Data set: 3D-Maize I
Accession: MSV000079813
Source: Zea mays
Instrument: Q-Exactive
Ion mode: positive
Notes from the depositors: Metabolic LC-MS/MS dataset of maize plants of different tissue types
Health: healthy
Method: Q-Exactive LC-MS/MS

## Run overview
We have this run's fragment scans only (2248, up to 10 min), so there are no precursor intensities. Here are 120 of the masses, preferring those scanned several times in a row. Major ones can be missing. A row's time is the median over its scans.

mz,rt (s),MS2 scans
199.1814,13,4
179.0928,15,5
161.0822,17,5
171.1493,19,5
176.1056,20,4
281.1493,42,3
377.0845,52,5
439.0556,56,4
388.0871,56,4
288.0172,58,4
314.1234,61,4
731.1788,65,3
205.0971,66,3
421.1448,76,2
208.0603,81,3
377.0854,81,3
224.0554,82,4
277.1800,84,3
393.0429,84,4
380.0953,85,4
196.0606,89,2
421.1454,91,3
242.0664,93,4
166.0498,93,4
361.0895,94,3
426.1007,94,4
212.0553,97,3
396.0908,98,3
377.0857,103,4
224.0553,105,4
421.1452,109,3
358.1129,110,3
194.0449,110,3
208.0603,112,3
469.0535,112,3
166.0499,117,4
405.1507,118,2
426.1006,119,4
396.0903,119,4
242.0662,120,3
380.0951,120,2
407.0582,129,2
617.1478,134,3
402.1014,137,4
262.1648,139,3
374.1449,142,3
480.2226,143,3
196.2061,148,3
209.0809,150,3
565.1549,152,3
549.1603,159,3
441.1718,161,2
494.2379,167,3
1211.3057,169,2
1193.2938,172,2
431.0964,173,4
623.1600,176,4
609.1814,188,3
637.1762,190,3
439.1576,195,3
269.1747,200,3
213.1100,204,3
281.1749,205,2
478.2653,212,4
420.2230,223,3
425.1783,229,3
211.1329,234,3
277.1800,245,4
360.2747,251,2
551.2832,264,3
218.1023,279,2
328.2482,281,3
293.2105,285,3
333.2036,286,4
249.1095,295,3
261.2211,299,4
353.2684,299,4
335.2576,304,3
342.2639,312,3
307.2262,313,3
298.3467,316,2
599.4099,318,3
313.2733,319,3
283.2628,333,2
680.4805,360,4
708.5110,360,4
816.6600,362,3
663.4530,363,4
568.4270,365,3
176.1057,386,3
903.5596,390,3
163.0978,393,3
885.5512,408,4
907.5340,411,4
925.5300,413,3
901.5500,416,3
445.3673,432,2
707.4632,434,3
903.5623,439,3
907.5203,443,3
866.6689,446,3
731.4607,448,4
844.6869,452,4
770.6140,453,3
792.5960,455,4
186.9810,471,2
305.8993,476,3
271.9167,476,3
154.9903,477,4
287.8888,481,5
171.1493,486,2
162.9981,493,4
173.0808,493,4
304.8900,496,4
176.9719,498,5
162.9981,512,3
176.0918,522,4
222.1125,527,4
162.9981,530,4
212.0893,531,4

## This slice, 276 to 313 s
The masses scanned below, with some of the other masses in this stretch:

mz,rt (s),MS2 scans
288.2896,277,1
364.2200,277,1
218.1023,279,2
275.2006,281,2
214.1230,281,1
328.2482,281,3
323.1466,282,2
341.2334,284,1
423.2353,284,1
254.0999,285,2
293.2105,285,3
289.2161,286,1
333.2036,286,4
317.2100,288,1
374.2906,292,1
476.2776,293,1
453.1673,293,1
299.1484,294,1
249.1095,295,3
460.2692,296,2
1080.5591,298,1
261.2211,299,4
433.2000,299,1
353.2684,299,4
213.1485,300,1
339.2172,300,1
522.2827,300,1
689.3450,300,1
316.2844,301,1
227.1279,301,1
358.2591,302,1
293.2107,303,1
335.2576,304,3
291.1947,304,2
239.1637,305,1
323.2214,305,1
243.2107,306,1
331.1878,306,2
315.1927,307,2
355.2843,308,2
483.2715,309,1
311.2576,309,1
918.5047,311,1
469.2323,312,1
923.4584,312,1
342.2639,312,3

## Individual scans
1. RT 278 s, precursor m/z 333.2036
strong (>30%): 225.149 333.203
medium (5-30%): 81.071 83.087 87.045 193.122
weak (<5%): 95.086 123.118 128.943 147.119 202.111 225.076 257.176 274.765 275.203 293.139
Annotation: The ion is C18H30NaO4+. Another ion of the same compound would help confirm this. Estimated probability 0.98.
Annotated peaks:
333.203 precursor
257.176 C14H25O4+ (loss of C4H5Na)
225.149 C13H21O3+
193.122 C12H17O2+
123.118 C9H15+
95.086 C7H11+
87.045 C4H7O2+
83.087 C6H11+

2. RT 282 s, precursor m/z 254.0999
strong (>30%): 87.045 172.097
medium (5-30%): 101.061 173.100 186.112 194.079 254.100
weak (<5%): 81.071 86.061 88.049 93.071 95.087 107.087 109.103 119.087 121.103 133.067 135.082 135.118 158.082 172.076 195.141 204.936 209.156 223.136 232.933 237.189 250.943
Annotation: Likely formula C10H17NO5 ([M+Na]+, ion C10H17NNaO5+). Estimated probability 0.91. Likely class: Carboxylic acids and derivatives. Another ion of the same compound would help confirm this.
Annotated peaks:
254.100 precursor
194.079 C8H13NNaO3+ (loss of C2H4O2)
186.112 C9H16NO3+ (loss of CHNaO2)
172.097 C8H14NO3+ (loss of C2H3NaO2)
87.045 C4H7O2+

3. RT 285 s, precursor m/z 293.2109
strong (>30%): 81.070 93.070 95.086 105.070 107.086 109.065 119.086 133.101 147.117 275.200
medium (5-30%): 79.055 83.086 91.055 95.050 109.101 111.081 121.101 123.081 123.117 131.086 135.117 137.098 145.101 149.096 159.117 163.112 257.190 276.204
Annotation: The ion is C18H29O3+. Estimated probability 1.00. Likely class: Fatty Acyls.
Annotated peaks:
275.200 C18H27O2+ (loss of H2O)
163.112 C11H15O+
159.117 C12H15+
149.096 C10H13O+
147.117 C11H15+
145.101 C11H13+
135.117 C10H15+
133.101 C10H13+
131.086 C10H11+
123.117 C9H15+
123.081 C8H11O+
121.101 C9H13+
119.086 C9H11+
111.081 C7H11O+
109.101 C8H13+
109.065 C7H9O+
107.086 C8H11+
105.070 C8H9+
95.086 C7H11+
95.050 C6H7O+
93.070 C7H9+
91.055 C7H7+
83.086 C6H11+
81.070 C6H9+
79.055 C6H7+

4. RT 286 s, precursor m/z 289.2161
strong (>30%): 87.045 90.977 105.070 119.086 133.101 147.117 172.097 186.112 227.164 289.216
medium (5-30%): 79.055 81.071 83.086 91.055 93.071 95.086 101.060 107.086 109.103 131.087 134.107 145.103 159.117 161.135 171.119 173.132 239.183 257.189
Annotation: The ion is C19H29O2+. Estimated probability 1.00.
Annotated peaks:
289.216 precursor
173.132 C13H17+
159.117 C12H15+
147.117 C11H15+
133.101 C10H13+
119.086 C9H11+
107.086 C8H11+
105.070 C8H9+
101.060 C5H9O2+
95.086 C7H11+
91.055 C7H7+
87.045 C4H7O2+
83.086 C6H11+
81.071 C6H9+
79.055 C6H7+

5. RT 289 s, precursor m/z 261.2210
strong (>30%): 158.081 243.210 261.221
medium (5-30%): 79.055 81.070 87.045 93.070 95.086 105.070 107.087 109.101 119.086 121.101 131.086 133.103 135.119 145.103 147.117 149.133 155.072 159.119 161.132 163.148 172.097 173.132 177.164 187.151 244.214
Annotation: The ion is C18H29O+. Estimated probability 1.00.
Annotated peaks:
261.221 precursor
243.210 C18H27+ (loss of H2O)
177.164 C13H21+ (loss of C5H8O)
173.132 C13H17+ (loss of C5H12O)
163.148 C12H19+ (loss of C6H10O)
161.132 C12H17+
149.133 C11H17+
147.117 C11H15+
131.086 C10H11+
121.101 C9H13+
119.086 C9H11+
109.101 C8H13+
105.070 C8H9+
95.086 C7H11+
93.070 C7H9+
81.070 C6H9+
79.055 C6H7+

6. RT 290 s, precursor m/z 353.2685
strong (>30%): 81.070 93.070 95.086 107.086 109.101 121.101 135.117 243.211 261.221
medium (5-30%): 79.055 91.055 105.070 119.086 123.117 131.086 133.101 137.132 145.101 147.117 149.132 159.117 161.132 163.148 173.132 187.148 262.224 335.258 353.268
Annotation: The ion is C21H37O4+. Estimated probability 1.00. Likely class: Fatty Acyls.
Annotated peaks:
353.268 precursor
261.221 C18H29O+ (loss of C3H8O3)
243.211 C18H27+
187.148 C14H19+
173.132 C13H17+
163.148 C12H19+
161.132 C12H17+
159.117 C12H15+
149.132 C11H17+
147.117 C11H15+
145.101 C11H13+
137.132 C10H17+
135.117 C10H15+
133.101 C10H13+
131.086 C10H11+
123.117 C9H15+
121.101 C9H13+
119.086 C9H11+
109.101 C8H13+
107.086 C8H11+
105.070 C8H9+
95.086 C7H11+
93.070 C7H9+
91.055 C7H7+
81.070 C6H9+
79.055 C6H7+

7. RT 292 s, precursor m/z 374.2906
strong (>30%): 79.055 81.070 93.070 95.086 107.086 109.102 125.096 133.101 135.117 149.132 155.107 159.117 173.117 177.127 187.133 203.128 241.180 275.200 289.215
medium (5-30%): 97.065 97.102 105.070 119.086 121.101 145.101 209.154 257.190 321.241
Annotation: Likely formula C20H36O5 ([M+NH4]+, ion C20H40NO5+). Estimated probability 0.93.
Annotated peaks:
275.200 C18H27O2+
257.190 C18H25O+
241.180 C14H25O3+
203.128 C10H19O4+
187.133 C10H19O3+
177.127 C12H17O+
173.117 C9H17O3+
159.117 C12H15+
155.107 C9H15O2+
149.132 C11H17+
145.101 C11H13+
135.117 C10H15+
133.101 C10H13+
125.096 C8H13O+
121.101 C9H13+
119.086 C9H11+
109.102 C8H13+
107.086 C8H11+
105.070 C8H9+
97.102 C7H13+
97.065 C6H9O+
95.086 C7H11+
93.070 C7H9+
81.070 C6H9+
79.055 C6H7+

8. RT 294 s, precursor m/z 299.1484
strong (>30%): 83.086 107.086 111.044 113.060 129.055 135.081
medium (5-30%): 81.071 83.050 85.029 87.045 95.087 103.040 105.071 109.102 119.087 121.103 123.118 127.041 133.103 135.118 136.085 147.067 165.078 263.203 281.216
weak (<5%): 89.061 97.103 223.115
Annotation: Likely formula C15H22O6 ([M+H]+, ion C15H23O6+). Estimated probability 0.92.
Annotated peaks:
135.081 C9H11O+
129.055 C6H9O3+
113.060 C6H9O2+
111.044 C6H7O2+
109.102 C8H13+
107.086 C8H11+
95.087 C7H11+
89.061 C4H9O2+
85.029 C4H5O2+
83.086 C6H11+
83.050 C5H7O+
Candidates for C15H22O6 [M+H]+, with the chance of each:
Cc1ccc(C2OCC(O)C(C(O)C(O)CO)O2)cc1C 0.11
Cc1ccc(C2OC(CO)C(O)C(C(O)CO)O2)cc1C 0.08
Cc1ccc(C2OCC(O)C(C(O)C(O)CO)O2)c(C)c1 0.06
other 0.75

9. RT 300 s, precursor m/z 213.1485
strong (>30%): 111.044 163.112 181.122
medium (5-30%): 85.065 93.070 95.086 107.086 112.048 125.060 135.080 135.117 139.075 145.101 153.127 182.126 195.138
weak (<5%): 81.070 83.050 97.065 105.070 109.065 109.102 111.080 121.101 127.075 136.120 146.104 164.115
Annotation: The ion is C12H21O3+. Estimated probability 1.00.
Annotated peaks:
195.138 C12H19O2+ (loss of H2O)
181.122 C11H17O2+ (loss of CH4O)
163.112 C11H15O+
153.127 C10H17O+ (loss of C2H4O2)
145.101 C11H13+
139.075 C8H11O2+ (loss of C4H10O)
135.117 C10H15+ (loss of C2H6O3)
135.080 C9H11O+
125.060 C7H9O2+ (loss of C5H12O)
111.044 C6H7O2+
107.086 C8H11+
95.086 C7H11+
93.070 C7H9+
85.065 C5H9O+
83.050 C5H7O+
81.070 C6H9+

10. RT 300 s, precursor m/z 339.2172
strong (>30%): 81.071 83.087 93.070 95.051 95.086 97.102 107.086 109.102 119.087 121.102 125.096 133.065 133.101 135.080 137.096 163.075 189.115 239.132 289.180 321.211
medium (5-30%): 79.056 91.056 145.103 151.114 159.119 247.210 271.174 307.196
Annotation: Ion formula probably C19H31O5+. Another ion of the same compound would help confirm this. Estimated probability 0.74.
Annotated peaks:
289.180 C18H25O3+
163.075 C10H11O2+
137.096 C9H13O+
135.080 C9H11O+
133.101 C10H13+
133.065 C9H9O+
125.096 C8H13O+
121.102 C9H13+
109.102 C8H13+
107.086 C8H11+
97.102 C7H13+
95.086 C7H11+
93.070 C7H9+

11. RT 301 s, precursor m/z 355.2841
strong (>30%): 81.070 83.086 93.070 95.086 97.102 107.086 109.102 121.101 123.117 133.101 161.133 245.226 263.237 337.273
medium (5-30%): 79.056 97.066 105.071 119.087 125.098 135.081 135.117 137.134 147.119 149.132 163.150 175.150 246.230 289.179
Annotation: Level 3: C21H38O4 | [M+H]+ | MG 18:2 or isomer. Belongs to monoacylglycerol.
Annotated peaks:
263.237 C18H31O+ (loss of C3H8O3)
161.133 C12H17+
149.132 C11H17+
135.117 C10H15+
133.101 C10H13+
123.117 C9H15+
121.101 C9H13+
109.102 C8H13+
107.086 C8H11+
97.102 C7H13+
95.086 C7H11+
93.070 C7H9+
83.086 C6H11+
81.070 C6H9+

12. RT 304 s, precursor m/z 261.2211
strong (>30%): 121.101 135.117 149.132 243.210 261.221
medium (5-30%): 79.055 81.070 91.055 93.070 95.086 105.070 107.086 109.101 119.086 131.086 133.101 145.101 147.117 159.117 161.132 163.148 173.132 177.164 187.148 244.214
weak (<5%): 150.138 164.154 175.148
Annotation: The ion is C18H29O+. May be an in-source fragment. Estimated probability 1.00.
Annotated peaks:
261.221 precursor
243.210 C18H27+ (loss of H2O)
187.148 C14H19+ (loss of C4H10O)
177.164 C13H21+ (loss of C5H8O)
175.148 C13H19+ (loss of C5H10O)
173.132 C13H17+ (loss of C5H12O)
163.148 C12H19+ (loss of C6H10O)
161.132 C12H17+
159.117 C12H15+
149.132 C11H17+
147.117 C11H15+
145.101 C11H13+
135.117 C10H15+
133.101 C10H13+
131.086 C10H11+
121.101 C9H13+
119.086 C9H11+
109.101 C8H13+
107.086 C8H11+
105.070 C8H9+
95.086 C7H11+
93.070 C7H9+
91.055 C7H7+
81.070 C6H9+
79.055 C6H7+

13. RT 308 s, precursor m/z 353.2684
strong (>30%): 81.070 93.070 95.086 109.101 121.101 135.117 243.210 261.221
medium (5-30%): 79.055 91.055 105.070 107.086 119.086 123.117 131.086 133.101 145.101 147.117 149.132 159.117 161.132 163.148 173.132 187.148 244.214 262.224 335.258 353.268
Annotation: The ion is C21H37O4+. Estimated probability 1.00. Likely class: Fatty Acyls.
Annotated peaks:
353.268 precursor
261.221 C18H29O+ (loss of C3H8O3)
243.210 C18H27+
187.148 C14H19+
173.132 C13H17+
163.148 C12H19+
161.132 C12H17+
159.117 C12H15+
149.132 C11H17+
147.117 C11H15+
145.101 C11H13+
135.117 C10H15+
133.101 C10H13+
131.086 C10H11+
123.117 C9H15+
121.101 C9H13+
119.086 C9H11+
109.101 C8H13+
107.086 C8H11+
105.070 C8H9+
95.086 C7H11+
93.070 C7H9+
91.055 C7H7+
81.070 C6H9+
79.055 C6H7+

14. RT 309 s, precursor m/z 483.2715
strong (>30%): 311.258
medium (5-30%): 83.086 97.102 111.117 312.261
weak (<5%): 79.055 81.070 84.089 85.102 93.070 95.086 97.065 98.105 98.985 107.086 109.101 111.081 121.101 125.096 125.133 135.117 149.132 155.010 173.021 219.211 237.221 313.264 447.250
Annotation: The ion is C22H44O9P+.

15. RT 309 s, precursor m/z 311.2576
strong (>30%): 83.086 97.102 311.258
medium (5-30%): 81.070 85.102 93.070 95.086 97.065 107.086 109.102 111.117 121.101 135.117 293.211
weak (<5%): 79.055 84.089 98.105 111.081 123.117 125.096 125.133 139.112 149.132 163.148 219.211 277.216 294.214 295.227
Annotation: The ion is C19H35O3+. Estimated probability 1.00. Likely class: Glycerolipids.
Annotated peaks:
311.258 precursor
295.227 C18H31O3+ (loss of CH4)
277.216 C18H29O2+
219.211 C16H27+ (loss of C3H8O3)
163.148 C12H19+
149.132 C11H17+
139.112 C9H15O+
135.117 C10H15+
125.133 C9H17+
125.096 C8H13O+
123.117 C9H15+
121.101 C9H13+
111.117 C8H15+
111.081 C7H11O+
109.102 C8H13+
107.086 C8H11+
97.102 C7H13+
97.065 C6H9O+
95.086 C7H11+
93.070 C7H9+
85.102 C6H13+
83.086 C6H11+
81.070 C6H9+
79.055 C6H7+

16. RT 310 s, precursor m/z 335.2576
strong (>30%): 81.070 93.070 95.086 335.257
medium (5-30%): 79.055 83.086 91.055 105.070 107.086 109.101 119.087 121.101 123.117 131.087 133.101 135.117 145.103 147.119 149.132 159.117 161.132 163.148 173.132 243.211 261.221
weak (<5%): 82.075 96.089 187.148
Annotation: The ion is C21H35O3+. May be an in-source fragment. Estimated probability 1.00.
Annotated peaks:
335.257 precursor
261.221 C18H29O+ (loss of C3H6O2)
243.211 C18H27+ (loss of C3H8O3)
187.148 C14H19+
173.132 C13H17+
163.148 C12H19+
161.132 C12H17+
159.117 C12H15+
149.132 C11H17+
135.117 C10H15+
133.101 C10H13+
123.117 C9H15+
121.101 C9H13+
109.101 C8H13+
107.086 C8H11+
105.070 C8H9+
95.086 C7H11+
93.070 C7H9+
91.055 C7H7+
83.086 C6H11+
81.070 C6H9+
79.055 C6H7+

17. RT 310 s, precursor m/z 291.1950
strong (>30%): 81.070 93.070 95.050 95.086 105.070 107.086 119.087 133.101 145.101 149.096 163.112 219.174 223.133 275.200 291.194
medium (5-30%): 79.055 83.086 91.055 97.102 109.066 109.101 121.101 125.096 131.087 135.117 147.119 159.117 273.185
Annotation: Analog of 8-[3-oxo-2-[(E)-pent-2-enyl]cyclopenten-1-yl]octanoic acid (CCC=CCC1=C(CCCCCCCC(=O)O)CCC1=O); mass difference -2.0157, -H2. Likely C18H26O3, observed as [M+H]+. The scaffold is a hypothesis.
Annotated peaks:
291.194 precursor
163.112 C11H15O+
159.117 C12H15+
149.096 C10H13O+
145.101 C11H13+
135.117 C10H15+
133.101 C10H13+
121.101 C9H13+
109.101 C8H13+
107.086 C8H11+
105.070 C8H9+
95.086 C7H11+
95.050 C6H7O+
93.070 C7H9+
91.055 C7H7+
81.070 C6H9+
79.055 C6H7+

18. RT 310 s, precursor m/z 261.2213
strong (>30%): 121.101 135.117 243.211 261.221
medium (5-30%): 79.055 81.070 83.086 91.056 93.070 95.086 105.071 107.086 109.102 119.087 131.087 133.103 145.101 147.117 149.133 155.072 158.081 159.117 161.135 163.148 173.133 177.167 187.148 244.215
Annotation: The ion is C18H29O+. Estimated probability 1.00. Likely class: Fatty Acyls.
Annotated peaks:
261.221 precursor
243.211 C18H27+ (loss of H2O)
187.148 C14H19+ (loss of C4H10O)
173.133 C13H17+ (loss of C5H12O)
163.148 C12H19+ (loss of C6H10O)
159.117 C12H15+
149.133 C11H17+
147.117 C11H15+
145.101 C11H13+
135.117 C10H15+
121.101 C9H13+
109.102 C8H13+
107.086 C8H11+
95.086 C7H11+
93.070 C7H9+
83.086 C6H11+
81.070 C6H9+
79.055 C6H7+

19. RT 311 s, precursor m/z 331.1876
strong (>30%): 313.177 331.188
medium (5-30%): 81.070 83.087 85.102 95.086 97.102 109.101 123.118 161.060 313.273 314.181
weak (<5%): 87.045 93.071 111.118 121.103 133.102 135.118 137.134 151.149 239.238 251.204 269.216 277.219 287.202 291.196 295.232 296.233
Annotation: Likely formula C18H28O4 ([M+Na]+, ion C18H28NaO4+). Estimated probability 0.95.
Annotated peaks:
331.188 precursor
313.177 C18H26NaO3+ (loss of H2O)
291.196 C18H27O3+ (loss of HNaO)
161.060 C10H9O2+
109.101 C8H13+
97.102 C7H13+
95.086 C7H11+
87.045 C4H7O2+
85.102 C6H13+
81.070 C6H9+

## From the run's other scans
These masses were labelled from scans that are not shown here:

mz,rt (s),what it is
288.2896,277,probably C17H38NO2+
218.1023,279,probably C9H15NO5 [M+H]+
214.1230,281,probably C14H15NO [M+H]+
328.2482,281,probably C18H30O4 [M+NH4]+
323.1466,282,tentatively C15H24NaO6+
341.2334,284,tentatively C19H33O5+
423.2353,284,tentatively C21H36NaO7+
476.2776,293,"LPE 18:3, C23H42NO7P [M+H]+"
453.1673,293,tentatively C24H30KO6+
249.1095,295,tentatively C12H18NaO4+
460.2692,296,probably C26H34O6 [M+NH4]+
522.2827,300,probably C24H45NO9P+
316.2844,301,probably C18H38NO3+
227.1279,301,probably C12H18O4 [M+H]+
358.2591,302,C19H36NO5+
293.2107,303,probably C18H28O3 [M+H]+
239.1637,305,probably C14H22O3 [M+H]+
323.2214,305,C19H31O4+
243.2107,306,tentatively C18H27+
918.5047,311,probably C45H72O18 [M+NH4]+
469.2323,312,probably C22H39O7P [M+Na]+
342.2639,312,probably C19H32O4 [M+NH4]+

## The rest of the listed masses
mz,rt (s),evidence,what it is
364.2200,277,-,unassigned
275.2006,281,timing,probably [M+H-2H2O]+ of the molecule that gives 328.2482 (C18H30O4)
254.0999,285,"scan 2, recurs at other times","probably C10H17NO5 [M+Na]+ (perhaps background, or a peak's tail)"
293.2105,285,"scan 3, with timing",probably [M+H-H2O]+ of the molecule that gives 328.2482 (C18H30O4)
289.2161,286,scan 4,C19H29O2+
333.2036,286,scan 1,probably C18H30NaO4+
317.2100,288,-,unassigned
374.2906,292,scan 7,probably C20H36O5 [M+NH4]+
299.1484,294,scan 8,probably C15H22O6 [M+H]+
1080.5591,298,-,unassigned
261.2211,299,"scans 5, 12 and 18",C18H29O+
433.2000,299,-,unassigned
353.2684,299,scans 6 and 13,C21H37O4+
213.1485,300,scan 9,C12H21O3+
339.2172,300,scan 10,tentatively C19H31O5+
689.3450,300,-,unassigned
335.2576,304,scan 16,C21H35O3+
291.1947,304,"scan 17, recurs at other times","probably C18H26O3 [M+H]+ (perhaps background, or a peak's tail)"
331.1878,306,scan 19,probably C18H28O4 [M+Na]+
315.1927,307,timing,probably [M+Na]+ of the molecule that gives 293.2107 (C18H28O3)
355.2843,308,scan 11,"tentatively MG 18:2 or an isomer, C21H38O4 [M+H]+"
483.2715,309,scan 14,probably C22H44O9P+
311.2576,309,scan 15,C19H35O3+
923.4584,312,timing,probably [M+Na]+ of the molecule that gives 918.5047 (C45H72O18)

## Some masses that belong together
- At 281 s, 3 masses probably come from one molecule, C18H30O4: 328.2482 [M+NH4]+, 293.2105 [M+H-H2O]+ and 275.2006 [M+H-2H2O]+.
- At 303 s, 2 masses probably come from one molecule, C18H28O3: 293.2107 [M+H]+ and 315.1927 [M+Na]+.
- At 311 s, 2 masses probably come from one molecule, C45H72O18: 918.5047 [M+NH4]+ and 923.4584 [M+Na]+.